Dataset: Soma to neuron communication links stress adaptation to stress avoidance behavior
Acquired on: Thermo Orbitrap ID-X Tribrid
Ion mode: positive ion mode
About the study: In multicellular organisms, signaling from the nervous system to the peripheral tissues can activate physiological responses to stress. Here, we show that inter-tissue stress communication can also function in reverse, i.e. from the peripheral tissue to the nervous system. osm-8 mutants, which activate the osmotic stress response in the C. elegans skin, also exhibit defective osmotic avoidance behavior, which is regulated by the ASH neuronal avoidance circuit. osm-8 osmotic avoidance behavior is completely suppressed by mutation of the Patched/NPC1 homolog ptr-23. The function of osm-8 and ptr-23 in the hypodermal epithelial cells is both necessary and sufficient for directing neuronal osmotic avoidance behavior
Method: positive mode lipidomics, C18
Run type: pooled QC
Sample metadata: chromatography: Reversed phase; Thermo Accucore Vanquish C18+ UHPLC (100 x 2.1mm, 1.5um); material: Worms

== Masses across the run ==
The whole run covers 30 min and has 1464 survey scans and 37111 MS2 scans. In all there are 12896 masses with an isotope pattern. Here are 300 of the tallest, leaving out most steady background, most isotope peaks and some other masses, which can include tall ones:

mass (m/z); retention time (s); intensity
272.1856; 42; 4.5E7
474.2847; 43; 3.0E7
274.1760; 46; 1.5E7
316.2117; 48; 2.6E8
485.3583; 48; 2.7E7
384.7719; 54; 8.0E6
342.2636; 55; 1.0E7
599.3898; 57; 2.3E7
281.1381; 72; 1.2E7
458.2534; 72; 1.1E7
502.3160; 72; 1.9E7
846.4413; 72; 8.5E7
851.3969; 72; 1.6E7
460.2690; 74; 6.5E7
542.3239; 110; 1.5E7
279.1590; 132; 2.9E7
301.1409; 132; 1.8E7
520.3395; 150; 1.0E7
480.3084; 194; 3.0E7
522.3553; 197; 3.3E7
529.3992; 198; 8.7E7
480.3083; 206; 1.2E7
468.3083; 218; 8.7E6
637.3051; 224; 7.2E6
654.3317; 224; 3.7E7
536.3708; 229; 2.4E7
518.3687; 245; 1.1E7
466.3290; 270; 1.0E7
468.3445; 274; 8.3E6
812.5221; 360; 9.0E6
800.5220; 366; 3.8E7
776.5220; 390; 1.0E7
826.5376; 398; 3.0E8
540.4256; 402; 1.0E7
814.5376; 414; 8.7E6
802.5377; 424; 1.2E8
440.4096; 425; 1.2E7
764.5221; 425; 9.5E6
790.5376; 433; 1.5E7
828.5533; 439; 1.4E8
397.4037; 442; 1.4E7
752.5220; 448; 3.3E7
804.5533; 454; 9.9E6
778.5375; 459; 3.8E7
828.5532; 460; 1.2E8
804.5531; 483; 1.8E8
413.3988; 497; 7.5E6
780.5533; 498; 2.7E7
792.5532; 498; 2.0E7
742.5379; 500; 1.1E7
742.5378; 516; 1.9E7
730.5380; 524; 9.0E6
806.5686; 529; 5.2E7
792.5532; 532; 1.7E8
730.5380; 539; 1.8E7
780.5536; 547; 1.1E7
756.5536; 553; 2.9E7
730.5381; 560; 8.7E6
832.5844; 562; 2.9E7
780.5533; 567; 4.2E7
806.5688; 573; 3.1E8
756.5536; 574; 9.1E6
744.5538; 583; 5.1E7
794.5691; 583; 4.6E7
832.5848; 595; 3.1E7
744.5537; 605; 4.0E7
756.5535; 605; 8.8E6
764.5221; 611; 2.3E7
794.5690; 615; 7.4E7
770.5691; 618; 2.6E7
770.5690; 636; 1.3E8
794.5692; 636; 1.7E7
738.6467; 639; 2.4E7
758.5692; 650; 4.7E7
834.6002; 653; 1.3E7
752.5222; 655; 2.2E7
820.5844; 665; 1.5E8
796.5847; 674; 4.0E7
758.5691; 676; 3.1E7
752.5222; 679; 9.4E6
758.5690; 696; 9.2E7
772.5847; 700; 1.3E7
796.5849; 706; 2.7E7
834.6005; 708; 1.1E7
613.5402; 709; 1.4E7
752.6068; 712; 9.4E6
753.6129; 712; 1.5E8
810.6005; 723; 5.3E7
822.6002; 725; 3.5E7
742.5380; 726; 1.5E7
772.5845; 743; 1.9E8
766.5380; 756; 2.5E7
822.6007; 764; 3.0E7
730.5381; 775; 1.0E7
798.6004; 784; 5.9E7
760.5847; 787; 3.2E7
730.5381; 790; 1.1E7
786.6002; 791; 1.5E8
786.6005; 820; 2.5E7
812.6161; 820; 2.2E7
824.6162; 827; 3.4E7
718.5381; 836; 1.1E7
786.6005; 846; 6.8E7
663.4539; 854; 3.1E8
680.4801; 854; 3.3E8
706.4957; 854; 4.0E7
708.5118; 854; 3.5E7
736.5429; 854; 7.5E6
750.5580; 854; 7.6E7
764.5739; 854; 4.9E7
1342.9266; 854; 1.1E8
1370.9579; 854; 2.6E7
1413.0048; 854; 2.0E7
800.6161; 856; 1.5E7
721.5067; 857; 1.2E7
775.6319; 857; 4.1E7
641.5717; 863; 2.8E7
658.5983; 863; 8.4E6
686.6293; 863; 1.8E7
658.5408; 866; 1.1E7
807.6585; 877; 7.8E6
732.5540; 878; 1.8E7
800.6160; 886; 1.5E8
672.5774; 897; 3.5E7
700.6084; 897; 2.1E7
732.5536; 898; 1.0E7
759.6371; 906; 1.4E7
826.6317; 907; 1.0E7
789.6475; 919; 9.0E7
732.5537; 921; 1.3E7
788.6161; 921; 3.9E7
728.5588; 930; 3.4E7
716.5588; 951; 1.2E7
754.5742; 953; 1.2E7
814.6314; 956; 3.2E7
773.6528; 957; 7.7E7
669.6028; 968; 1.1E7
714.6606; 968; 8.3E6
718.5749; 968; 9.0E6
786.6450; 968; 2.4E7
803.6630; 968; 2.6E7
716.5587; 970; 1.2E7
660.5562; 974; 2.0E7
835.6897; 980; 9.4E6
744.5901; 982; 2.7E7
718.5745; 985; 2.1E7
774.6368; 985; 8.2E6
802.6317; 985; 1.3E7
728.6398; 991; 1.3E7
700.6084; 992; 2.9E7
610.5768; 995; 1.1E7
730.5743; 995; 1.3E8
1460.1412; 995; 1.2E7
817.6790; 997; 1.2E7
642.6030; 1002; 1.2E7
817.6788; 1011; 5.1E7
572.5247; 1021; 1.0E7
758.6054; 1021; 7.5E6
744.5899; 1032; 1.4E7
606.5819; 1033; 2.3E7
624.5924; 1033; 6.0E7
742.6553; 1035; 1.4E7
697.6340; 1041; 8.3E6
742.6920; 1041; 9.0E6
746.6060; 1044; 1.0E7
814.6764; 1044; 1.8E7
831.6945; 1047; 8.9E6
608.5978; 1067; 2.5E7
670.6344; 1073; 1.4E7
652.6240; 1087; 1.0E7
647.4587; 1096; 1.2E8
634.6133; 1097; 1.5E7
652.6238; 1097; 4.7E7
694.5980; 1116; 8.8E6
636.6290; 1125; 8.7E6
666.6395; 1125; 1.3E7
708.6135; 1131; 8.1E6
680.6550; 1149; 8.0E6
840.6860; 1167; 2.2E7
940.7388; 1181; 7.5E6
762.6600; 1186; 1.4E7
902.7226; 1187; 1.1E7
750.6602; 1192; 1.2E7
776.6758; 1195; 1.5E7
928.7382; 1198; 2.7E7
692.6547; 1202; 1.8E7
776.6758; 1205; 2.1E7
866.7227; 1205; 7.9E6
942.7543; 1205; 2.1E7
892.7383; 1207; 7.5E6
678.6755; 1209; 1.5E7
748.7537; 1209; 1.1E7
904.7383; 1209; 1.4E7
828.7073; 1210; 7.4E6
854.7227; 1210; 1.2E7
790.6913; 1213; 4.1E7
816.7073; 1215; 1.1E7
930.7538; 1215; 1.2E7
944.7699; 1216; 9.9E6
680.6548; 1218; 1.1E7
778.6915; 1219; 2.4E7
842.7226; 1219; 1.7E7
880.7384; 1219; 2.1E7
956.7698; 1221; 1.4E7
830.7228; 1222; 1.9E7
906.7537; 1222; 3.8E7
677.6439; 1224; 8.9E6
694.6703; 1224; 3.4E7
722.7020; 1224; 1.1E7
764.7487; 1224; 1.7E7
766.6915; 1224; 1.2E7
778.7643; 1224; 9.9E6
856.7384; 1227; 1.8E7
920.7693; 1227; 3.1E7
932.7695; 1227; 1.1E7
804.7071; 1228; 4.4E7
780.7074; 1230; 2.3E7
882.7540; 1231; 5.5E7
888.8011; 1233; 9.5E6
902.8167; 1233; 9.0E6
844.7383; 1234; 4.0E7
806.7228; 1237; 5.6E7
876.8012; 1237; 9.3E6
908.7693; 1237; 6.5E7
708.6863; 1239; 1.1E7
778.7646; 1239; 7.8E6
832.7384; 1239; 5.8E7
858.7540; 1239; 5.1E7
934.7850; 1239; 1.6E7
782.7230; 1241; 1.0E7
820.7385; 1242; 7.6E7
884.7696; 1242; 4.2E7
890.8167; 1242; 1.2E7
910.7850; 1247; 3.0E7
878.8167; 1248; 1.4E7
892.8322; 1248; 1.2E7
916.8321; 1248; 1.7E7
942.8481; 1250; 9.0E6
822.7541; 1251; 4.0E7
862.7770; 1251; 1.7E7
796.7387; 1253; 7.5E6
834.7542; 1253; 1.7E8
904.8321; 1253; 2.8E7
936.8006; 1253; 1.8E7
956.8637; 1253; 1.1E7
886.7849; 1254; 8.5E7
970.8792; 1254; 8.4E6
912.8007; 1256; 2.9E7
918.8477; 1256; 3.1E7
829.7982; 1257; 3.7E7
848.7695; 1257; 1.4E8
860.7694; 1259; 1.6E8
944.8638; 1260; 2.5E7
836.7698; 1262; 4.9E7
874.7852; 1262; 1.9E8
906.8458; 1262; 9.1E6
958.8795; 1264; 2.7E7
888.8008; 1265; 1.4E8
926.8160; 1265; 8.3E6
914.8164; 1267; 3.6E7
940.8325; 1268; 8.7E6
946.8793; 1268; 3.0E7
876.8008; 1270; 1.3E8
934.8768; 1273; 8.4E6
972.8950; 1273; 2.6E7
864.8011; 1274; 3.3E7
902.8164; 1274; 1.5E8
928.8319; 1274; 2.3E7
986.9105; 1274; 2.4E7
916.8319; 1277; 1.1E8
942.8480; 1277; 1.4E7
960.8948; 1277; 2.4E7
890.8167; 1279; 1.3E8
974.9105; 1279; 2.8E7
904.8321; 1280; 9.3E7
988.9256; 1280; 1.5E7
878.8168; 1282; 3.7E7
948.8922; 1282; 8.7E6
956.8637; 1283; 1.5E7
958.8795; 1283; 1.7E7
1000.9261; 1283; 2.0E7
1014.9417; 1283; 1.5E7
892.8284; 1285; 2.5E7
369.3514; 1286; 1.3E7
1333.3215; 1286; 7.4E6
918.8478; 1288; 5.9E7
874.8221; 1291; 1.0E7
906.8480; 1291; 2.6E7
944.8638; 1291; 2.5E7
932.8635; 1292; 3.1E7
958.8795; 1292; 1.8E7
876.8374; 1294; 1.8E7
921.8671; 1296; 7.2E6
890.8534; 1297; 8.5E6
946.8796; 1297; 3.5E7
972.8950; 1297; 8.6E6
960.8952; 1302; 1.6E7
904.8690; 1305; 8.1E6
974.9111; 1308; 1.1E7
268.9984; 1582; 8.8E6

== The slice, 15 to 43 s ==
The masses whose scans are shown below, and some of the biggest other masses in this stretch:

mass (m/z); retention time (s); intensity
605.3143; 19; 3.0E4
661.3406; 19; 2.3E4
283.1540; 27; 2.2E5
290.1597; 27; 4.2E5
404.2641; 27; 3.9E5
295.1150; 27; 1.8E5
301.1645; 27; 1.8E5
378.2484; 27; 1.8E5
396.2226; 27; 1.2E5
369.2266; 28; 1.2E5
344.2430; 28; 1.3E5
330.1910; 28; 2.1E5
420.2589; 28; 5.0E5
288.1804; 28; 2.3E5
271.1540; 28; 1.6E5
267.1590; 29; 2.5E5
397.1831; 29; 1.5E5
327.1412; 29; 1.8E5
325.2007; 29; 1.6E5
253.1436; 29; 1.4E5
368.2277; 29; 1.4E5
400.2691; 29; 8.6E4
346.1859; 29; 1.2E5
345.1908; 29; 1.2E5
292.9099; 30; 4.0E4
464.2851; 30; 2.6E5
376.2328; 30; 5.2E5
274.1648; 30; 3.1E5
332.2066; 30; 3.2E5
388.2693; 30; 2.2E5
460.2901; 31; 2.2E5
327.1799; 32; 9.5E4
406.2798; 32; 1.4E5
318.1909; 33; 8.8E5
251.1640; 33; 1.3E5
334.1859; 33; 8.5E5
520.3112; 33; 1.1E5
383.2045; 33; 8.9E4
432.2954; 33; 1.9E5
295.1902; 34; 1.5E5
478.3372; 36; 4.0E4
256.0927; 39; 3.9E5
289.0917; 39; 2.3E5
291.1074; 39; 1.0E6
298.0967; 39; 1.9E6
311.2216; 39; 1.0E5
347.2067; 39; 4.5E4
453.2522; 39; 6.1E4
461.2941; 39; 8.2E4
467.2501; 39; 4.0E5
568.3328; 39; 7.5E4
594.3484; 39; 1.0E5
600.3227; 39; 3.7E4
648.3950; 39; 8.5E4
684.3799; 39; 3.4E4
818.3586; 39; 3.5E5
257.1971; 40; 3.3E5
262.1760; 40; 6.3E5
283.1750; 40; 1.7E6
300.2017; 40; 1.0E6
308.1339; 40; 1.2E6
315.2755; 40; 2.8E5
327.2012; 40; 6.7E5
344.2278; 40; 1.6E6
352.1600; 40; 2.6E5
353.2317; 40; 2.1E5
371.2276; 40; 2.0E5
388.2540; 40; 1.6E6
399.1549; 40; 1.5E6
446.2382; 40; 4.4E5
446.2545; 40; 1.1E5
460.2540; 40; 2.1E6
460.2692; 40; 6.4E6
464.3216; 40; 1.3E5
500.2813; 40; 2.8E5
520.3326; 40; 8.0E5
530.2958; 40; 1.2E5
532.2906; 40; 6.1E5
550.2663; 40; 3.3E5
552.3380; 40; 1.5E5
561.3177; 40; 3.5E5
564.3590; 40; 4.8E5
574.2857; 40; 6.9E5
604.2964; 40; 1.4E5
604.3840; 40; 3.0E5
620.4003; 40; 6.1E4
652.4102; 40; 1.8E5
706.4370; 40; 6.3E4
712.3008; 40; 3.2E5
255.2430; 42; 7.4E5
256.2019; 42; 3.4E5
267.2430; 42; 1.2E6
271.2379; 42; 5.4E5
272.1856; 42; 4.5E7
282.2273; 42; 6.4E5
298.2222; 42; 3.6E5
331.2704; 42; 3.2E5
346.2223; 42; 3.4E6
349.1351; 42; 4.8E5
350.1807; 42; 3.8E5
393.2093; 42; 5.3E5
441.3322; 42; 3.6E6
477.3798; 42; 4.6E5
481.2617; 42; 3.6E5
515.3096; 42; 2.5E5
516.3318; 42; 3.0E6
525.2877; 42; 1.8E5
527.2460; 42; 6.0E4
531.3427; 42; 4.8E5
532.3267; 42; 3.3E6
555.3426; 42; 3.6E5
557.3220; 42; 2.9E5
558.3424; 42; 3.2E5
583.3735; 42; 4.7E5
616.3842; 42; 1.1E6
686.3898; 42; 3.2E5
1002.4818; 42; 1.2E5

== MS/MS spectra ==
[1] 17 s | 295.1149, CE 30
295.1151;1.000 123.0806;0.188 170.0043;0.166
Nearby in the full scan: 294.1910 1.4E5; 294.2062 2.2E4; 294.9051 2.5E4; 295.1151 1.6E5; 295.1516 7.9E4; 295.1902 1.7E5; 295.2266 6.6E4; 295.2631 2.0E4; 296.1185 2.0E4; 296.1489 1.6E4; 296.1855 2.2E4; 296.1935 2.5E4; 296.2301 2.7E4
C13H20NaO6+; most likely C13H20O6 as [M+Na]+. No structure assigned. Another ion of the same compound would help confirm this. Estimated probability 0.86. The spectrum may be mixed.
Peaks:
- 295.1151 = C13H20NaO6+ (precursor)
- 123.0806 = C8H11O+

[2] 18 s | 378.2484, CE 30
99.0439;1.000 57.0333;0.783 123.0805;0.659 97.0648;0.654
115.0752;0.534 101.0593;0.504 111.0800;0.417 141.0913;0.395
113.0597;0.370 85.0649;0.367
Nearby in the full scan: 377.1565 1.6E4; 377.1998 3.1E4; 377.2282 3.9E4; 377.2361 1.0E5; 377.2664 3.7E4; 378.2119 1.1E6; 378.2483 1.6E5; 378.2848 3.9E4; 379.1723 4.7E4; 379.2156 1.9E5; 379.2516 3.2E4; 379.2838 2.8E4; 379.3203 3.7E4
Composition C18H36NO7+; not identified further. Estimated probability 0.90.
Peaks:
- 141.0913 = C8H13O2+
- 123.0805 = C8H11O+
- 115.0752 = C6H11O2+
- 113.0597 = C6H9O2+
- 111.0800 = C7H11O+
- 101.0593 = C5H9O2+
- 99.0439 = C5H7O2+
- 97.0648 = C6H9O+
- 85.0649 = C5H9O+
- 57.0333 = C3H5O+

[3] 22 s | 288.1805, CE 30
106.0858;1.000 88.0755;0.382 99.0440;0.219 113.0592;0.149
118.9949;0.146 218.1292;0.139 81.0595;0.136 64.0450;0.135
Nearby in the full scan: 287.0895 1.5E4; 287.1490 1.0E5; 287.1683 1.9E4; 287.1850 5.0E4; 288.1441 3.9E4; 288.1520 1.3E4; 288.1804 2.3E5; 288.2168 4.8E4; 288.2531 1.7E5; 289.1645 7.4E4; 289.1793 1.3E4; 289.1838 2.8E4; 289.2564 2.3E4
Composition C14H26NO5+; not identified further. Estimated probability 0.97.
Peaks:
- 218.1292 = C14H18O2+•
- 113.0592 = C6H9O2+
- 106.0858 = C4H12NO2+
- 99.0440 = C5H7O2+
- 88.0755 = C4H10NO+

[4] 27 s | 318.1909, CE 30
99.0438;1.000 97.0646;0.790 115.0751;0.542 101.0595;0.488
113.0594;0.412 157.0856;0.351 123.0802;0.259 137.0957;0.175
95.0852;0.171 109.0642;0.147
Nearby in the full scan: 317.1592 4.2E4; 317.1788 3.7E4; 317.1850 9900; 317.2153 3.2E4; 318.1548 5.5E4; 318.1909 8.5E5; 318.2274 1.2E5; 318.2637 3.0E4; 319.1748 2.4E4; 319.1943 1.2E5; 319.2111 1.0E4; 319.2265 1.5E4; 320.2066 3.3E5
Composition C15H28NO6+; not identified further. Estimated probability 0.98.
Peaks:
- 157.0856 = C8H13O3+
- 137.0957 = C9H13O+
- 123.0802 = C8H11O+
- 115.0751 = C6H11O2+
- 113.0594 = C6H9O2+
- 109.0642 = C7H9O+
- 101.0595 = C5H9O2+
- 99.0438 = C5H7O2+
- 97.0646 = C6H9O+
- 95.0852 = C7H11+

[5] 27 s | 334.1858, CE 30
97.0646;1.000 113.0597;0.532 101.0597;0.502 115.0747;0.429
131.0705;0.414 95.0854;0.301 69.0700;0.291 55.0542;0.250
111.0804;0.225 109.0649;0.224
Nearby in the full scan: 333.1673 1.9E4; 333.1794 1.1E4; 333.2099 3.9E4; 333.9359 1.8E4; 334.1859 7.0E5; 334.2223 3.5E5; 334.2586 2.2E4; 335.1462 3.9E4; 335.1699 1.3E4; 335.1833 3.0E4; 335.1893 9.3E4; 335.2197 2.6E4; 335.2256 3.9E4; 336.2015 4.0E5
Composition C15H28NO7+; not identified further. Estimated probability 0.97.
Peaks:
- 131.0705 = C6H11O3+
- 115.0747 = C6H11O2+
- 113.0597 = C6H9O2+
- 111.0804 = C7H11O+
- 109.0649 = C7H9O+
- 101.0597 = C5H9O2+
- 97.0646 = C6H9O+
- 95.0854 = C7H11+
- 69.0700 = C5H9+
- 55.0542 = C4H7+

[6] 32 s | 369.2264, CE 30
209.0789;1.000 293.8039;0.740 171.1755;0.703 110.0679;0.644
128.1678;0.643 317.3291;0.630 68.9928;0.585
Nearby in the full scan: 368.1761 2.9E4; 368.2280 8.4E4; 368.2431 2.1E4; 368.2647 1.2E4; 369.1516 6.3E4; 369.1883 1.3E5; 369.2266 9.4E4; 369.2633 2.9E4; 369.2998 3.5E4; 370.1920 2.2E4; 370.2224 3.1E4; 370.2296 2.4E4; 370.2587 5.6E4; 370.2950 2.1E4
Tentative composition C20H33O6+. A better scan would help confirm this. Much of the strong signal is not assigned to this ion. The spectrum may be mixed.

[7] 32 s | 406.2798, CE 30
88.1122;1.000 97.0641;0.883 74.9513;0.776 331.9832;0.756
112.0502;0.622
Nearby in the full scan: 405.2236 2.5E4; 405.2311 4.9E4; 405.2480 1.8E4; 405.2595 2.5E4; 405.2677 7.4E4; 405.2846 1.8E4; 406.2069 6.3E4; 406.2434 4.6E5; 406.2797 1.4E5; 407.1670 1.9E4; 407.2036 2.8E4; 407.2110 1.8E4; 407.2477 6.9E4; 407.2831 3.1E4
Tentative composition C20H40NO7+. A better scan would help confirm this. Much of the strong signal is not assigned to this ion. The spectrum may be mixed.

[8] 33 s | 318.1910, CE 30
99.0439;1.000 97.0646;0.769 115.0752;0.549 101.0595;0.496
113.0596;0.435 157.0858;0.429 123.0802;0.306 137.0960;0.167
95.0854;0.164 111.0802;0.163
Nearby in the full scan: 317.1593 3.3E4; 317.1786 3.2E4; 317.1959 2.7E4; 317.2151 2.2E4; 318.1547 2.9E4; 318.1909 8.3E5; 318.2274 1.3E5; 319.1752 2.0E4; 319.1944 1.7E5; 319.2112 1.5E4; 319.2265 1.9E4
Composition C15H28NO6+; not identified further. Estimated probability 0.94.
Peaks:
- 157.0858 = C8H13O3+
- 137.0960 = C9H13O+
- 123.0802 = C8H11O+
- 115.0752 = C6H11O2+
- 113.0596 = C6H9O2+
- 111.0802 = C7H11O+
- 101.0595 = C5H9O2+
- 99.0439 = C5H7O2+
- 97.0646 = C6H9O+
- 95.0854 = C7H11+

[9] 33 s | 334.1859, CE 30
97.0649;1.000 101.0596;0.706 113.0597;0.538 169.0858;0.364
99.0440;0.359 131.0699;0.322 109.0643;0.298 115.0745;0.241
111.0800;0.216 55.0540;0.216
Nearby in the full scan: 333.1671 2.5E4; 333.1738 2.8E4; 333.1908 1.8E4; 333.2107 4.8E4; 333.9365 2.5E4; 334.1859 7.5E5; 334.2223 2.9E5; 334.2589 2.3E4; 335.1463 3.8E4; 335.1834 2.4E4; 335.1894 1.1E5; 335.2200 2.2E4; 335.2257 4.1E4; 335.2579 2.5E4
Composition C15H28NO7+; not identified further. Estimated probability 0.97.
Peaks:
- 169.0858 = C9H13O3+
- 131.0699 = C6H11O3+
- 115.0745 = C6H11O2+
- 113.0597 = C6H9O2+
- 111.0800 = C7H11O+
- 109.0643 = C7H9O+
- 101.0596 = C5H9O2+
- 99.0440 = C5H7O2+
- 97.0649 = C6H9O+
- 55.0540 = C4H7+

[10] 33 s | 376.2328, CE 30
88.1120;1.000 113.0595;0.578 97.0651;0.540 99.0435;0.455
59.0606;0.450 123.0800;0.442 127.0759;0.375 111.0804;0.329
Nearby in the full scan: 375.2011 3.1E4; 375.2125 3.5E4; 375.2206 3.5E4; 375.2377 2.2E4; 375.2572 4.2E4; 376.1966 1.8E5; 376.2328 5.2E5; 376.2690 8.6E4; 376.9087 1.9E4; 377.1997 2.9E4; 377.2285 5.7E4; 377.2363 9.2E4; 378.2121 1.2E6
Tentative composition C18H34NO7+. Estimated probability 0.67.
Peaks:
- 127.0759 = C7H11O2+
- 123.0800 = C8H11O+
- 113.0595 = C6H9O2+
- 111.0804 = C7H11O+
- 99.0435 = C5H7O2+
- 97.0651 = C6H9O+
- 88.1120 = C5H14N+

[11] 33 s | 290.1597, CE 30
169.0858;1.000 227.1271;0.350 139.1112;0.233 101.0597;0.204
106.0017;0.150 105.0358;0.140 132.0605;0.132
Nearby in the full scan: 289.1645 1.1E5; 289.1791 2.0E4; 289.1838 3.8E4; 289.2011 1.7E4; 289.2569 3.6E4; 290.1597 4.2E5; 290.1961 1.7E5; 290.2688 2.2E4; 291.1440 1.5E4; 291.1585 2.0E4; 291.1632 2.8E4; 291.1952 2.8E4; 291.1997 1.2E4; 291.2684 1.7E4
C13H24NO6+; most likely C13H20O6 as [M+NH4]+. No structure assigned. Estimated probability 0.73.
Peaks:
- 227.1271 = C12H19O4+
- 169.0858 = C9H13O3+
- 139.1112 = C9H15O+
- 101.0597 = C5H9O2+

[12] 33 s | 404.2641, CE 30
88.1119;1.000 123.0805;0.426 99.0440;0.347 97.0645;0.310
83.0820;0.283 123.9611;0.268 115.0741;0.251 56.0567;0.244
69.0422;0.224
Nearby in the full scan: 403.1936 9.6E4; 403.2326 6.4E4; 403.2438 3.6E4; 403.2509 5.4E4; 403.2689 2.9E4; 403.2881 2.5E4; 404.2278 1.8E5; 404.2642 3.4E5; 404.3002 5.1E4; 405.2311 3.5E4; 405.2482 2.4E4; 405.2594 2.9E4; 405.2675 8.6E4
Tentative composition C20H38NO7+. A better scan would help confirm this. Estimated probability 0.83.
Peaks:
- 123.0805 = C8H11O+
- 99.0440 = C5H7O2+
- 97.0645 = C6H9O+
- 88.1119 = C5H14N+

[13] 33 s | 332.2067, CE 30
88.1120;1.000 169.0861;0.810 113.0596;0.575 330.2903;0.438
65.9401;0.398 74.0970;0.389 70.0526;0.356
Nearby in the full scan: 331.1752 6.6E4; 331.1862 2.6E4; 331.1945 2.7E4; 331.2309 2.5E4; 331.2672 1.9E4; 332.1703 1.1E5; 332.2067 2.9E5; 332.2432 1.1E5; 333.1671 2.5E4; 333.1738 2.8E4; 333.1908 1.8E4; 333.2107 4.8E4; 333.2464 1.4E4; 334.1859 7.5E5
Tentative composition C16H30NO6+. A better scan would help confirm this. Estimated probability 0.88.
Peaks:
- 169.0861 = C9H13O3+
- 113.0596 = C6H9O2+
- 88.1120 = C5H14N+
- 74.0970 = C4H12N+

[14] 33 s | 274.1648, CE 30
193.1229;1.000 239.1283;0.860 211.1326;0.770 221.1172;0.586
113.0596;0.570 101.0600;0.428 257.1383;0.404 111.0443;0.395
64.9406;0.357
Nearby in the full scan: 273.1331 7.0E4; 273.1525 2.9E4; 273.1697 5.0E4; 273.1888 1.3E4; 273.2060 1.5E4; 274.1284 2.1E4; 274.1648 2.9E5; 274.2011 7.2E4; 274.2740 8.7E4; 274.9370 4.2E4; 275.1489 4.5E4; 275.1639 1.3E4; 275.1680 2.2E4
C13H24NO5+; most likely C13H20O5 as [M+NH4]+. No structure assigned. Estimated probability 0.95.
Peaks:
- 257.1383 = C13H21O5+
- 239.1283 = C13H19O4+
- 221.1172 = C13H17O3+
- 211.1326 = C12H19O3+
- 193.1229 = C12H17O2+
- 113.0596 = C6H9O2+
- 111.0443 = C6H7O2+
- 101.0600 = C5H9O2+
Chance of each structure for C13H20O5 [M+NH4]+:
- CC1CC(C)(C2OC(=O)C(C)C(O)C2C)OC1=O, p=0.19
- CC(=O)C1(C)CC2(O)CC(C)(C(C)=O)OC2(C)O1, p=0.08
- something else, p=0.73

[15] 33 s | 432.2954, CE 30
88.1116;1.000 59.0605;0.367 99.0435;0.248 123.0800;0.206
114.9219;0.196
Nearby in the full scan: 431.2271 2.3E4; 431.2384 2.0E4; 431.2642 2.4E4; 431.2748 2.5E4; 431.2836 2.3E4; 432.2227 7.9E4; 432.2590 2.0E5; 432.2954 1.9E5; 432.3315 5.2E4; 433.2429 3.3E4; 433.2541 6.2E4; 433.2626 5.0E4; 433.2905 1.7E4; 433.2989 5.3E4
Tentative composition C22H42NO7+. A better scan would help confirm this. Estimated probability 0.77. The spectrum may be mixed.
Peaks:
- 123.0800 = C8H11O+
- 99.0435 = C5H7O2+
- 88.1116 = C5H14N+

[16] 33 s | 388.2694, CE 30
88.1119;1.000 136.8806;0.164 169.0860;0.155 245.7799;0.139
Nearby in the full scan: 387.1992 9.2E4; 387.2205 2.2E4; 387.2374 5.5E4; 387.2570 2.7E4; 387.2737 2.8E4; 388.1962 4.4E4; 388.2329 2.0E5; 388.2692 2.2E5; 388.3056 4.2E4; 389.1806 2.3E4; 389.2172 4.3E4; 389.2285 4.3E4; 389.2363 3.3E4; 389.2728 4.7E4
Tentative composition C20H38NO6+. Estimated probability 0.89. The spectrum may be mixed.
Peaks:
- 169.0860 = C9H13O3+
- 88.1119 = C5H14N+

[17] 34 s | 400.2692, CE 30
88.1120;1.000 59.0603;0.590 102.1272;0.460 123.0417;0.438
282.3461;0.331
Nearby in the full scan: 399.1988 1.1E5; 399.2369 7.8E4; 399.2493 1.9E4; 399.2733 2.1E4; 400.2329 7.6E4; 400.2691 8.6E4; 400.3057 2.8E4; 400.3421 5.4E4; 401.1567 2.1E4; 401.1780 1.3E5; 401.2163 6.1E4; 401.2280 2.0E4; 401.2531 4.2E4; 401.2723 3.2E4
Tentative composition C21H38NO6+. A better scan would help confirm this. Estimated probability 0.83. The spectrum may be mixed.
Peaks:
- 102.1272 = C6H16N+
- 88.1120 = C5H14N+

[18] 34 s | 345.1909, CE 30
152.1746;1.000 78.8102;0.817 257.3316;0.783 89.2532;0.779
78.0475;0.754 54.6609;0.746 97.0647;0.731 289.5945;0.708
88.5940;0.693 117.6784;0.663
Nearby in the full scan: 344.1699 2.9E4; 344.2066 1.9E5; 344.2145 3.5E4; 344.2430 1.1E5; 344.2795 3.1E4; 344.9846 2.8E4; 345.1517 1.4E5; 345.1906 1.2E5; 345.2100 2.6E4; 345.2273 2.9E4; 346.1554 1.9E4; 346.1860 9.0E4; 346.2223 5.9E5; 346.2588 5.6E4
Tentative composition C17H29O7+. Another ion of the same compound would help confirm this. Much of the strong signal is not assigned to this ion. The spectrum may be mixed.

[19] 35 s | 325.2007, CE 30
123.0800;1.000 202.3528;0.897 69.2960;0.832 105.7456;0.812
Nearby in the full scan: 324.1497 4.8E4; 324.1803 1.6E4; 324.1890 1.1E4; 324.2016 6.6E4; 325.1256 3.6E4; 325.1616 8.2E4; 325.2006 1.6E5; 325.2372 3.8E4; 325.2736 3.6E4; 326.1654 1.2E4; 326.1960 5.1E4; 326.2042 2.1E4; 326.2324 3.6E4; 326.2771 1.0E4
Composition C18H29O5+; not identified further. A better scan would help confirm this. Much of the strong signal is not assigned to this ion. The spectrum may be mixed.

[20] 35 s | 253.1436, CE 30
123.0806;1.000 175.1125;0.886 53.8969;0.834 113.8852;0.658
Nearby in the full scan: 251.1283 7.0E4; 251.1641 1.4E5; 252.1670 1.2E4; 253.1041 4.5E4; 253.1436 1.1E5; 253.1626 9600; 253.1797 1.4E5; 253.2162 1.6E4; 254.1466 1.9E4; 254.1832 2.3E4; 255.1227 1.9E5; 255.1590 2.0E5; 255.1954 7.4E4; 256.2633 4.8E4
Tentative composition C14H21O4+. A better scan would help confirm this. The spectrum may be mixed.

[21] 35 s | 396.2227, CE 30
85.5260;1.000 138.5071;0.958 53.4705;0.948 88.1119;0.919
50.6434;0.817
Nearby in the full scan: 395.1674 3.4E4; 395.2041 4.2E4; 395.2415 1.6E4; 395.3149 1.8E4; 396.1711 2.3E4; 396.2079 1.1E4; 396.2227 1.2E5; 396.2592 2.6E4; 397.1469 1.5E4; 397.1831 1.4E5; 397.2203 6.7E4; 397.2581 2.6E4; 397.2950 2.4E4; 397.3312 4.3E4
Tentative composition C17H34NO9+. Another ion of the same compound would help confirm this. Much of the strong signal is not assigned to this ion.

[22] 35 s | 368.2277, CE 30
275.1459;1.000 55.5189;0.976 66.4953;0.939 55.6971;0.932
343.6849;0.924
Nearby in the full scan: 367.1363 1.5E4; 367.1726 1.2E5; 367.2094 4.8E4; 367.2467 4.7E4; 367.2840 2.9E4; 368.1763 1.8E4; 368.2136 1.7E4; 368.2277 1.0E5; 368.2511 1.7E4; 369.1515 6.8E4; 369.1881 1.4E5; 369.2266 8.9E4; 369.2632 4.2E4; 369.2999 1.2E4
Composition C16H34NO8+; not identified further. Another ion of the same compound would help confirm this. Much of the strong signal is not assigned to this ion.

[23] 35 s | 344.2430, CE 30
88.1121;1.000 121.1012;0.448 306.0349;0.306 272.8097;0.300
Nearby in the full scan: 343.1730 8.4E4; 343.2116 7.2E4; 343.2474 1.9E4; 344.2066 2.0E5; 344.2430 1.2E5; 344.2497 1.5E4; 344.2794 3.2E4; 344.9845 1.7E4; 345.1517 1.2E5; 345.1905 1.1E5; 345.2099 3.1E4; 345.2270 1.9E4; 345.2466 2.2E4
Composition C18H34NO5+; not identified further. Estimated probability 0.91.
Peaks:
- 121.1012 = C9H13+
- 88.1121 = C5H14N+

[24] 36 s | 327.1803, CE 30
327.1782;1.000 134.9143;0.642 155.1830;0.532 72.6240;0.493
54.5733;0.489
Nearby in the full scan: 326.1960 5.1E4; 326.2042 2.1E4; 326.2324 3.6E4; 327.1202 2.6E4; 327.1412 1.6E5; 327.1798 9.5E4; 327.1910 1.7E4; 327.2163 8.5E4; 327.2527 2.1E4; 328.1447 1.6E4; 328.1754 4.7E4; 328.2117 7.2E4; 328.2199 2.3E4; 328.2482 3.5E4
Tentative composition C17H27O6+. A better scan would help confirm this. Much of the strong signal is not assigned to this ion. The spectrum may be mixed.

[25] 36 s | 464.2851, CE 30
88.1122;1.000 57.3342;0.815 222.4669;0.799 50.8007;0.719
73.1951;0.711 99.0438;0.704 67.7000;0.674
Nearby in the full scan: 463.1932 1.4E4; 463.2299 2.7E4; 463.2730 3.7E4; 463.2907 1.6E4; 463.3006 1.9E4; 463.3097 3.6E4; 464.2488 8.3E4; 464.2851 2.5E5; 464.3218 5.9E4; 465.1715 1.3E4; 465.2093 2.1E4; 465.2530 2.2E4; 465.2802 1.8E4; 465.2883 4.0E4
Tentative composition C22H42NO9+. Another ion of the same compound would help confirm this. Much of the strong signal is not assigned to this ion.

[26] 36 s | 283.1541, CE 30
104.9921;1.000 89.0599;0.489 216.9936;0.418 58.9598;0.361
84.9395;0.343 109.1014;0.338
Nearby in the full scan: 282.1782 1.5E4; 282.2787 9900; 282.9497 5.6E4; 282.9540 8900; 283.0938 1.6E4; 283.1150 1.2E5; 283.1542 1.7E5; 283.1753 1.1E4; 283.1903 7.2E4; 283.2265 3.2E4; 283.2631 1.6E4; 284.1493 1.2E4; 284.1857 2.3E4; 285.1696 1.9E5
Tentative composition C15H23O5+. A better scan would help confirm this. Much of the strong signal is not assigned to this ion. The spectrum may be mixed.

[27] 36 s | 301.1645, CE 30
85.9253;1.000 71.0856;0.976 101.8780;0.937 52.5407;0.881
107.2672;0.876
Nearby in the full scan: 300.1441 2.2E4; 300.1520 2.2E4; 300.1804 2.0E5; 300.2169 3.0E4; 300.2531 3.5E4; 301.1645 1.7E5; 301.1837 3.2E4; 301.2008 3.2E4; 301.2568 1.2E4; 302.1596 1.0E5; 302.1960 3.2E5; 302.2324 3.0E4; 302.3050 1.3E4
Tentative composition C15H25O6+. A better scan would help confirm this. Much of the strong signal is not assigned to this ion.

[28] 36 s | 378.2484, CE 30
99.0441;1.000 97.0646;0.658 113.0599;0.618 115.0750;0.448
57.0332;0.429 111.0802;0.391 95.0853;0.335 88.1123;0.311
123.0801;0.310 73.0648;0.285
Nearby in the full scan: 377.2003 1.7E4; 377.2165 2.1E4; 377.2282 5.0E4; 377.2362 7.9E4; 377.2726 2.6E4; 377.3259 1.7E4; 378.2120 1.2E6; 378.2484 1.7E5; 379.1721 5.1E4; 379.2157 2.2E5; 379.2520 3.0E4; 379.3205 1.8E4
Composition C18H36NO7+; not identified further. Estimated probability 0.98.
Peaks:
- 123.0801 = C8H11O+
- 115.0750 = C6H11O2+
- 113.0599 = C6H9O2+
- 111.0802 = C7H11O+
- 99.0441 = C5H7O2+
- 97.0646 = C6H9O+
- 95.0853 = C7H11+
- 73.0648 = C4H9O+
- 57.0332 = C3H5O+

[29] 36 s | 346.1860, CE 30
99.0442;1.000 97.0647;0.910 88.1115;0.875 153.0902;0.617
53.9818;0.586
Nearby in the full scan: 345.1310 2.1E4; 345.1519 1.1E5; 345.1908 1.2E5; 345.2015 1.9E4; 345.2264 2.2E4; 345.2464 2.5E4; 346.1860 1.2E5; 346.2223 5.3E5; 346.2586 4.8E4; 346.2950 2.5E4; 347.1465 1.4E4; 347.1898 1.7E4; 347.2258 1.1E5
Tentative composition C16H28NO7+. Estimated probability 0.71. The spectrum may be mixed.
Peaks:
- 153.0902 = C9H13O2+
- 99.0442 = C5H7O2+
- 97.0647 = C6H9O+
- 88.1115 = C5H14N+

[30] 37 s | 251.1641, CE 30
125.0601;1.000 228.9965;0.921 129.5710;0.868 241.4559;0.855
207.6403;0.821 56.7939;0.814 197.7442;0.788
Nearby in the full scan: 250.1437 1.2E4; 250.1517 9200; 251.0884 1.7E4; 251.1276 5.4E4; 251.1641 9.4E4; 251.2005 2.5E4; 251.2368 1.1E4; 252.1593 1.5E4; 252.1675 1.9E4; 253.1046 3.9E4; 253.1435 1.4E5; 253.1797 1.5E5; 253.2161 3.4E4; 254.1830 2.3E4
Tentative composition C15H23O3+. A better scan would help confirm this. Much of the strong signal is not assigned to this ion. The spectrum may be mixed.

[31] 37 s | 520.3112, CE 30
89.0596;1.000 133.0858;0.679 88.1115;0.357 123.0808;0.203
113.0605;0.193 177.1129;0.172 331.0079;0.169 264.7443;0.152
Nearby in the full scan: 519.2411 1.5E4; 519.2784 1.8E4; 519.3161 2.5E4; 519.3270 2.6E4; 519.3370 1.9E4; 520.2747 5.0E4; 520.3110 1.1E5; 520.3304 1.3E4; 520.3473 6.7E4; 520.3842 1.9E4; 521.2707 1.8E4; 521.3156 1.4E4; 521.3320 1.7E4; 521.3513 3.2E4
Candidate ion formulas, none certain: C25H46NO10+ 0.61. Assuming C25H46NO10+: fragments: 133.0858 C6H13O3+, 123.0808 C8H11O+, 113.0605 C6H9O2+, 89.0596 C4H9O2+. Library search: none. The spectrum may be mixed.

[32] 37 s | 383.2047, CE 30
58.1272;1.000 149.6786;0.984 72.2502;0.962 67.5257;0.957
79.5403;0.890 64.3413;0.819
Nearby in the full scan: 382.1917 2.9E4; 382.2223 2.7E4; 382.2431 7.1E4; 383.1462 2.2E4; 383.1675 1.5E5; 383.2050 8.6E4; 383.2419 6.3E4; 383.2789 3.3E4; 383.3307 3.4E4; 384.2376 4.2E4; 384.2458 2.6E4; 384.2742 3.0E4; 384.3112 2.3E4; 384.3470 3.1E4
Tentative composition C18H32NaO7+. Another ion of the same compound would help confirm this. Much of the strong signal is not assigned to this ion. The spectrum may be mixed.

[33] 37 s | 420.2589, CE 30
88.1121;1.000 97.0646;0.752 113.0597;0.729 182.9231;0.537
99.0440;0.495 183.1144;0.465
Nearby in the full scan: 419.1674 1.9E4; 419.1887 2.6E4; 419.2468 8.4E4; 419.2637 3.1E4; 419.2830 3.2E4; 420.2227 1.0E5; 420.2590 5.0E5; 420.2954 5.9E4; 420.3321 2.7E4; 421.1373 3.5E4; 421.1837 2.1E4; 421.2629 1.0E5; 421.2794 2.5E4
Tentative composition C20H38NO8+. Estimated probability 0.57.
Peaks:
- 113.0597 = C6H9O2+
- 99.0440 = C5H7O2+
- 97.0646 = C6H9O+
- 88.1121 = C5H14N+

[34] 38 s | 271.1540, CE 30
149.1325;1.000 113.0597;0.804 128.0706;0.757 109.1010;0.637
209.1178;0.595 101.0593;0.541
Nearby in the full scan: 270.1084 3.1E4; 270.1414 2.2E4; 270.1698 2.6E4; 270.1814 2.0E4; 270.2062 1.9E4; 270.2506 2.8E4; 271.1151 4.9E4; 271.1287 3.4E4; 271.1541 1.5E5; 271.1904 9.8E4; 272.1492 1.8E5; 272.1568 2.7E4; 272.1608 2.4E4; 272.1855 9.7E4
Composition C14H23O5+; not identified further. Another ion of the same compound would help confirm this. Estimated probability 0.94.
Peaks:
- 209.1178 = C12H17O3+
- 149.1325 = C11H17+
- 113.0597 = C6H9O2+
- 109.1010 = C8H13+
- 101.0593 = C5H9O2+

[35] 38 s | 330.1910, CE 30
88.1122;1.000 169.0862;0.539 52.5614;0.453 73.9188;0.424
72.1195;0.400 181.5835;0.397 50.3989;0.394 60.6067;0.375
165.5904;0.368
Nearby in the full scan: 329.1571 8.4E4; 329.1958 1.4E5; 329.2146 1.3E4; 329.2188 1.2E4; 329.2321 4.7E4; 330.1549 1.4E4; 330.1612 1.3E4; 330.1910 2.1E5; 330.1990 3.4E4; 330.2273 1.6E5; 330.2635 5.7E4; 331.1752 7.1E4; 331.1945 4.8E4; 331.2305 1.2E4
Tentative composition C16H28NO6+. Much of the strong signal is not assigned to this ion. The spectrum may be mixed.

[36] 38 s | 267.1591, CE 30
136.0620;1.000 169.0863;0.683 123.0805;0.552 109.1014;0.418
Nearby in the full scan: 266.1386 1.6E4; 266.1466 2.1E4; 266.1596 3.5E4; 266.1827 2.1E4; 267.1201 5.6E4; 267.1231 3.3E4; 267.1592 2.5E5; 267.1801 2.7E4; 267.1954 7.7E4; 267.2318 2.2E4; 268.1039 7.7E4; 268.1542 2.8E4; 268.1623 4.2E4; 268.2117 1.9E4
Composition C15H23O4+; not identified further. Estimated probability 0.92.
Peaks:
- 169.0863 = C9H13O3+
- 123.0805 = C8H11O+
- 109.1014 = C8H13+

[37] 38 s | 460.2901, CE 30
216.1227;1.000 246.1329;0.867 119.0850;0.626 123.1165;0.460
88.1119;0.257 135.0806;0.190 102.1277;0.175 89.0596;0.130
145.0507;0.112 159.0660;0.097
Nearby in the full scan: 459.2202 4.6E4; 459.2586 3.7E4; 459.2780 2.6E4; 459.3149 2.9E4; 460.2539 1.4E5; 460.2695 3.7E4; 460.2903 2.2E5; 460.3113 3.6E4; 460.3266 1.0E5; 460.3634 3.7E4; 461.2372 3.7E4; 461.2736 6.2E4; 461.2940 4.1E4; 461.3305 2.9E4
Tentative composition C23H42NO8+. This spectrum alone may not be enough to confirm it. Estimated probability 0.68. The spectrum may be mixed.
Peaks:
- 246.1329 = C11H20NO5+
- 216.1227 = C10H18NO4+
- 135.0806 = C9H11O+
- 123.1165 = C9H15+
- 119.0850 = C9H11+
- 89.0596 = C4H9O2+

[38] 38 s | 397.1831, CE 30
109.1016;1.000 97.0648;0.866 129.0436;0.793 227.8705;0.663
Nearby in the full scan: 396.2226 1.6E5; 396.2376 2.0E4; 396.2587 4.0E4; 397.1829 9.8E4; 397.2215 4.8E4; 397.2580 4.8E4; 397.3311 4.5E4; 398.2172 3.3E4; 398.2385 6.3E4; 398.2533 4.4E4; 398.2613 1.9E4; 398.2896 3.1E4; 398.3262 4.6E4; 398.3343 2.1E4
C18H30NaO8+; most likely C18H30O8 as [M+Na]+. No structure assigned. Another ion of the same compound would help confirm this. Estimated probability 0.91.
Peaks:
- 109.1016 = C8H13+
- 97.0648 = C6H9O+

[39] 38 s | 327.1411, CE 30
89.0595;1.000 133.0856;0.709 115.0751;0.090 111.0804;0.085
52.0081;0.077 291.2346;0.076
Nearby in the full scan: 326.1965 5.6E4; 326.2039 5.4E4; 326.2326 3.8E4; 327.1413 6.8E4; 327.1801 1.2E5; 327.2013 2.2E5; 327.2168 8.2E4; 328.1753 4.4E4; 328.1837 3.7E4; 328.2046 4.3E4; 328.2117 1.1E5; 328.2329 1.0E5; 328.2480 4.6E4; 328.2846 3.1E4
Tentative composition C14H24NaO7+. Another ion of the same compound would help confirm this. Estimated probability 0.68. The spectrum may be mixed.
Peaks:
- 133.0856 = C6H13O3+
- 115.0751 = C6H11O2+
- 111.0804 = C7H11O+
- 89.0595 = C4H9O2+

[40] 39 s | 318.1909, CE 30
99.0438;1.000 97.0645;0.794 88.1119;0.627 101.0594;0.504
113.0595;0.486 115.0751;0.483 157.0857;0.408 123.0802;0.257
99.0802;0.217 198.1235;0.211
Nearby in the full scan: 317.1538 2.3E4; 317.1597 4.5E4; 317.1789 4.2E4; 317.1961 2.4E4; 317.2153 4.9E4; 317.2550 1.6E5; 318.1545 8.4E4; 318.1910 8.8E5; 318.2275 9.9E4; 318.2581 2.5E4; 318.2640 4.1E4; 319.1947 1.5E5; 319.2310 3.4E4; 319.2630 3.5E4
Composition C15H28NO6+; not identified further. Estimated probability 0.94.
Peaks:
- 157.0857 = C8H13O3+
- 123.0802 = C8H11O+
- 115.0751 = C6H11O2+
- 113.0595 = C6H9O2+
- 101.0594 = C5H9O2+
- 99.0802 = C6H11O+
- 99.0438 = C5H7O2+
- 97.0645 = C6H9O+

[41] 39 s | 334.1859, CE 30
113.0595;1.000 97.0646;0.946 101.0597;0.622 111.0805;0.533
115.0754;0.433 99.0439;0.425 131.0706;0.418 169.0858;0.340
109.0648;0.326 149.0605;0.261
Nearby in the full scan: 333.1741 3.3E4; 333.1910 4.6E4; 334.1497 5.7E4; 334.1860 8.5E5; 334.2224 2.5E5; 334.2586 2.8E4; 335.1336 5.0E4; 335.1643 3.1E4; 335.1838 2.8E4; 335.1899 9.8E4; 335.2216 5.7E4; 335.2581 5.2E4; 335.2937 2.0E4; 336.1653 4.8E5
C15H28NO7+; most likely C15H24O7 as [M+NH4]+. No structure assigned. Estimated probability 0.78.
Peaks:
- 169.0858 = C9H13O3+
- 131.0706 = C6H11O3+
- 115.0754 = C6H11O2+
- 113.0595 = C6H9O2+
- 111.0805 = C7H11O+
- 109.0648 = C7H9O+
- 101.0597 = C5H9O2+
- 99.0439 = C5H7O2+
- 97.0646 = C6H9O+

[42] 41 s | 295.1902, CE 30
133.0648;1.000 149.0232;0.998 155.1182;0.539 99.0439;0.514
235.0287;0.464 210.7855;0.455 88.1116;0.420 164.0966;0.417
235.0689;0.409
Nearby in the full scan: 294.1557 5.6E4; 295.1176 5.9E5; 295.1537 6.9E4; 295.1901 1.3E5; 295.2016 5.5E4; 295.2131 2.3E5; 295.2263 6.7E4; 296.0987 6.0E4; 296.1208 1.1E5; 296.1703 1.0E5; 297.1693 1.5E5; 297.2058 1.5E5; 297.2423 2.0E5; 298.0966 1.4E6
Tentative composition C17H27O4+. A better scan would help confirm this. The spectrum may be mixed.

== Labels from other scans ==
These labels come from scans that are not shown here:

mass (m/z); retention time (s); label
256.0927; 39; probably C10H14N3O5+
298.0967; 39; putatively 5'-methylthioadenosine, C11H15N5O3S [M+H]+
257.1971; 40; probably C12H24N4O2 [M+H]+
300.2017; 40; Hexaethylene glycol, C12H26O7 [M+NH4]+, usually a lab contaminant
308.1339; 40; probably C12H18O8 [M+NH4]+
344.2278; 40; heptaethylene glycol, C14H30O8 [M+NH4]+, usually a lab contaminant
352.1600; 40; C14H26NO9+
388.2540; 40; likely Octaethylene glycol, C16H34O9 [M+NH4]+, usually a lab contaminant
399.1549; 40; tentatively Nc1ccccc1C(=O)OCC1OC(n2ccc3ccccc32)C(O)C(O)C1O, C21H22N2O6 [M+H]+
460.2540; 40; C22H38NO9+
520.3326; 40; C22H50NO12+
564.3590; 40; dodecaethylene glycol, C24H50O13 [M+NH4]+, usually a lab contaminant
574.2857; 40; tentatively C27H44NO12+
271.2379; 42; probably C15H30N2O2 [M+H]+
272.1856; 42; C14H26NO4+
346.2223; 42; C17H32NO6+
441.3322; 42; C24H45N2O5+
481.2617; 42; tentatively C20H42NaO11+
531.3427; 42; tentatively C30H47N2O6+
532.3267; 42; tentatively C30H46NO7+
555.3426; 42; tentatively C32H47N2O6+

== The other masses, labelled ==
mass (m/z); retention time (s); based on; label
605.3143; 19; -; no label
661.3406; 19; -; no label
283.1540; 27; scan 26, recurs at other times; tentatively C15H23O5+ (the spectrum may be mixed) (perhaps background, or a peak's tail)
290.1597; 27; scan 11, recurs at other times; probably C13H20O6 [M+NH4]+ (perhaps background, or a peak's tail)
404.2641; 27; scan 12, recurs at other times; tentatively C20H38NO7+ (perhaps background, or a peak's tail)
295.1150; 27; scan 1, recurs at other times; probably C13H20O6 [M+Na]+ (the spectrum may be mixed) (perhaps background, or a peak's tail)
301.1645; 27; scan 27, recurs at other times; tentatively C15H25O6+ (the spectrum may be mixed) (perhaps background, or a peak's tail)
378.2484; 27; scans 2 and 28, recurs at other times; C18H36NO7+ (perhaps background, or a peak's tail)
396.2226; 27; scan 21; tentatively C17H34NO9+ (the spectrum may be mixed)
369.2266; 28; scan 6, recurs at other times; tentatively C20H33O6+ (the spectrum may be mixed) (perhaps background, or a peak's tail)
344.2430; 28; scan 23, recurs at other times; C18H34NO5+ (perhaps background, or a peak's tail)
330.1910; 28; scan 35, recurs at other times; tentatively C16H28NO6+ (the spectrum may be mixed) (perhaps background, or a peak's tail)
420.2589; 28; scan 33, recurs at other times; tentatively C20H38NO8+ (perhaps background, or a peak's tail)
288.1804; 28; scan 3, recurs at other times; C14H26NO5+ (perhaps background, or a peak's tail)
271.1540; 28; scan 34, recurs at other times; probably C14H23O5+ (perhaps background, or a peak's tail)
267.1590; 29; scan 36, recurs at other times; C15H23O4+ (perhaps background, or a peak's tail)
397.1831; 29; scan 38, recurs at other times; probably C18H30O8 [M+Na]+ (perhaps background, or a peak's tail)
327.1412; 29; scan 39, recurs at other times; tentatively C14H24NaO7+ (the spectrum may be mixed) (perhaps background, or a peak's tail)
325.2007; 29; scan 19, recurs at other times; probably C18H29O5+ (the spectrum may be mixed) (perhaps background, or a peak's tail)
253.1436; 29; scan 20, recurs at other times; tentatively C14H21O4+ (the spectrum may be mixed) (perhaps background, or a peak's tail)
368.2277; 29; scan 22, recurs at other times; probably C16H34NO8+ (the spectrum may be mixed) (perhaps background, or a peak's tail)
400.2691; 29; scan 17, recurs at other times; tentatively C21H38NO6+ (the spectrum may be mixed) (perhaps background, or a peak's tail)
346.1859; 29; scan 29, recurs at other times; tentatively C16H28NO7+ (the spectrum may be mixed) (perhaps background, or a peak's tail)
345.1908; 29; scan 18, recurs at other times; tentatively C17H29O7+ (the spectrum may be mixed) (perhaps background, or a peak's tail)
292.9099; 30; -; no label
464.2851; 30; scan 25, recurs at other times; tentatively C22H42NO9+ (the spectrum may be mixed) (perhaps background, or a peak's tail)
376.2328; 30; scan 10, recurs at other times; tentatively C18H34NO7+ (perhaps background, or a peak's tail)
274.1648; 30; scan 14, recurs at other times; probably C13H20O5 [M+NH4]+ (perhaps background, or a peak's tail)
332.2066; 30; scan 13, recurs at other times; tentatively C16H30NO6+ (perhaps background, or a peak's tail)
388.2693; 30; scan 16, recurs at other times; tentatively C20H38NO6+ (the spectrum may be mixed) (perhaps background, or a peak's tail)
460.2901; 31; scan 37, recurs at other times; tentatively C23H42NO8+ (the spectrum may be mixed) (perhaps background, or a peak's tail)
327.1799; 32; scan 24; tentatively C17H27O6+ (the spectrum may be mixed)
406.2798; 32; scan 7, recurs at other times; tentatively C20H40NO7+ (the spectrum may be mixed) (perhaps background, or a peak's tail)
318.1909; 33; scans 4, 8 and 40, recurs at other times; C15H28NO6+ (perhaps background, or a peak's tail)
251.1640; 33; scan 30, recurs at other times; tentatively C15H23O3+ (the spectrum may be mixed) (perhaps background, or a peak's tail)
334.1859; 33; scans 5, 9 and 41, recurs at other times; probably C15H24O7 [M+NH4]+ (perhaps background, or a peak's tail)
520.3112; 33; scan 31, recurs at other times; no label (perhaps background, or a peak's tail)
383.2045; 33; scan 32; tentatively C18H32NaO7+ (the spectrum may be mixed)
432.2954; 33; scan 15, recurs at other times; tentatively C22H42NO7+ (the spectrum may be mixed) (perhaps background, or a peak's tail)
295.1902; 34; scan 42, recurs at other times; tentatively C17H27O4+ (the spectrum may be mixed) (perhaps background, or a peak's tail)
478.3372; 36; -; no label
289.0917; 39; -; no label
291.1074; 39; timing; probably [M+H]+ of the molecule that gives 308.1339 (C12H18O8)
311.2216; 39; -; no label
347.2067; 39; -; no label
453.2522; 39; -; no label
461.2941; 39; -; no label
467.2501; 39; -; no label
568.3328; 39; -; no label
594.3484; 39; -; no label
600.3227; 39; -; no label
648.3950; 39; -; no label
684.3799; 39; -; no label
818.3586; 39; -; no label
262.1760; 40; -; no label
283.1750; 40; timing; probably [M+H]+ of the molecule that gives 300.2017 (Hexaethylene glycol), usually a lab contaminant
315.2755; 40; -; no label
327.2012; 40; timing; probably [M+H]+ of the molecule that gives 344.2278 (heptaethylene glycol), usually a lab contaminant
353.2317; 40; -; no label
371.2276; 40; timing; probably [M+H]+ of the molecule that gives 388.2540 (likely Octaethylene glycol), usually a lab contaminant
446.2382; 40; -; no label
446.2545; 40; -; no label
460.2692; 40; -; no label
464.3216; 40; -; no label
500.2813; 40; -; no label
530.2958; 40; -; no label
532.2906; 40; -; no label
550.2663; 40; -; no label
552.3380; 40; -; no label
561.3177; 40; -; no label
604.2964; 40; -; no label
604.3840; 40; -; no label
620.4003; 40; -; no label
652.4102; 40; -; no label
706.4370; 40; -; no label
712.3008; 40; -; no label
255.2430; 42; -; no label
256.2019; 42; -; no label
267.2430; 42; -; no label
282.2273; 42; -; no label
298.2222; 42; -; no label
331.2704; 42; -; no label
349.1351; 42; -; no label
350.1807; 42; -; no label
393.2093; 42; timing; probably [M+Na]+ of the molecule that gives 388.2540 (likely Octaethylene glycol), usually a lab contaminant
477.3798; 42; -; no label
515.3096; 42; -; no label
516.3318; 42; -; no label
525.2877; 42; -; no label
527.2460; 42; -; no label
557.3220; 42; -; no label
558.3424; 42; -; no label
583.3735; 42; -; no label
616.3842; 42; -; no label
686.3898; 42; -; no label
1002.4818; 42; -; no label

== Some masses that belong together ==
- At 40 s, 2 masses probably come from one molecule, heptaethylene glycol (C14H30O8), usually a lab contaminant: 344.2278 [M+NH4]+ and 327.2012 [M+H]+.
- At 40 s, 3 masses probably come from one molecule, likely Octaethylene glycol (C16H34O9), usually a lab contaminant: 388.2540 [M+NH4]+, 371.2276 [M+H]+ and 393.2093 [M+Na]+.
- At 40 s, 2 masses probably come from one molecule, Hexaethylene glycol (C12H26O7), usually a lab contaminant: 300.2017 [M+NH4]+ and 283.1750 [M+H]+.
- At 40 s, 2 masses probably come from one molecule, C12H18O8: 308.1339 [M+NH4]+ and 291.1074 [M+H]+.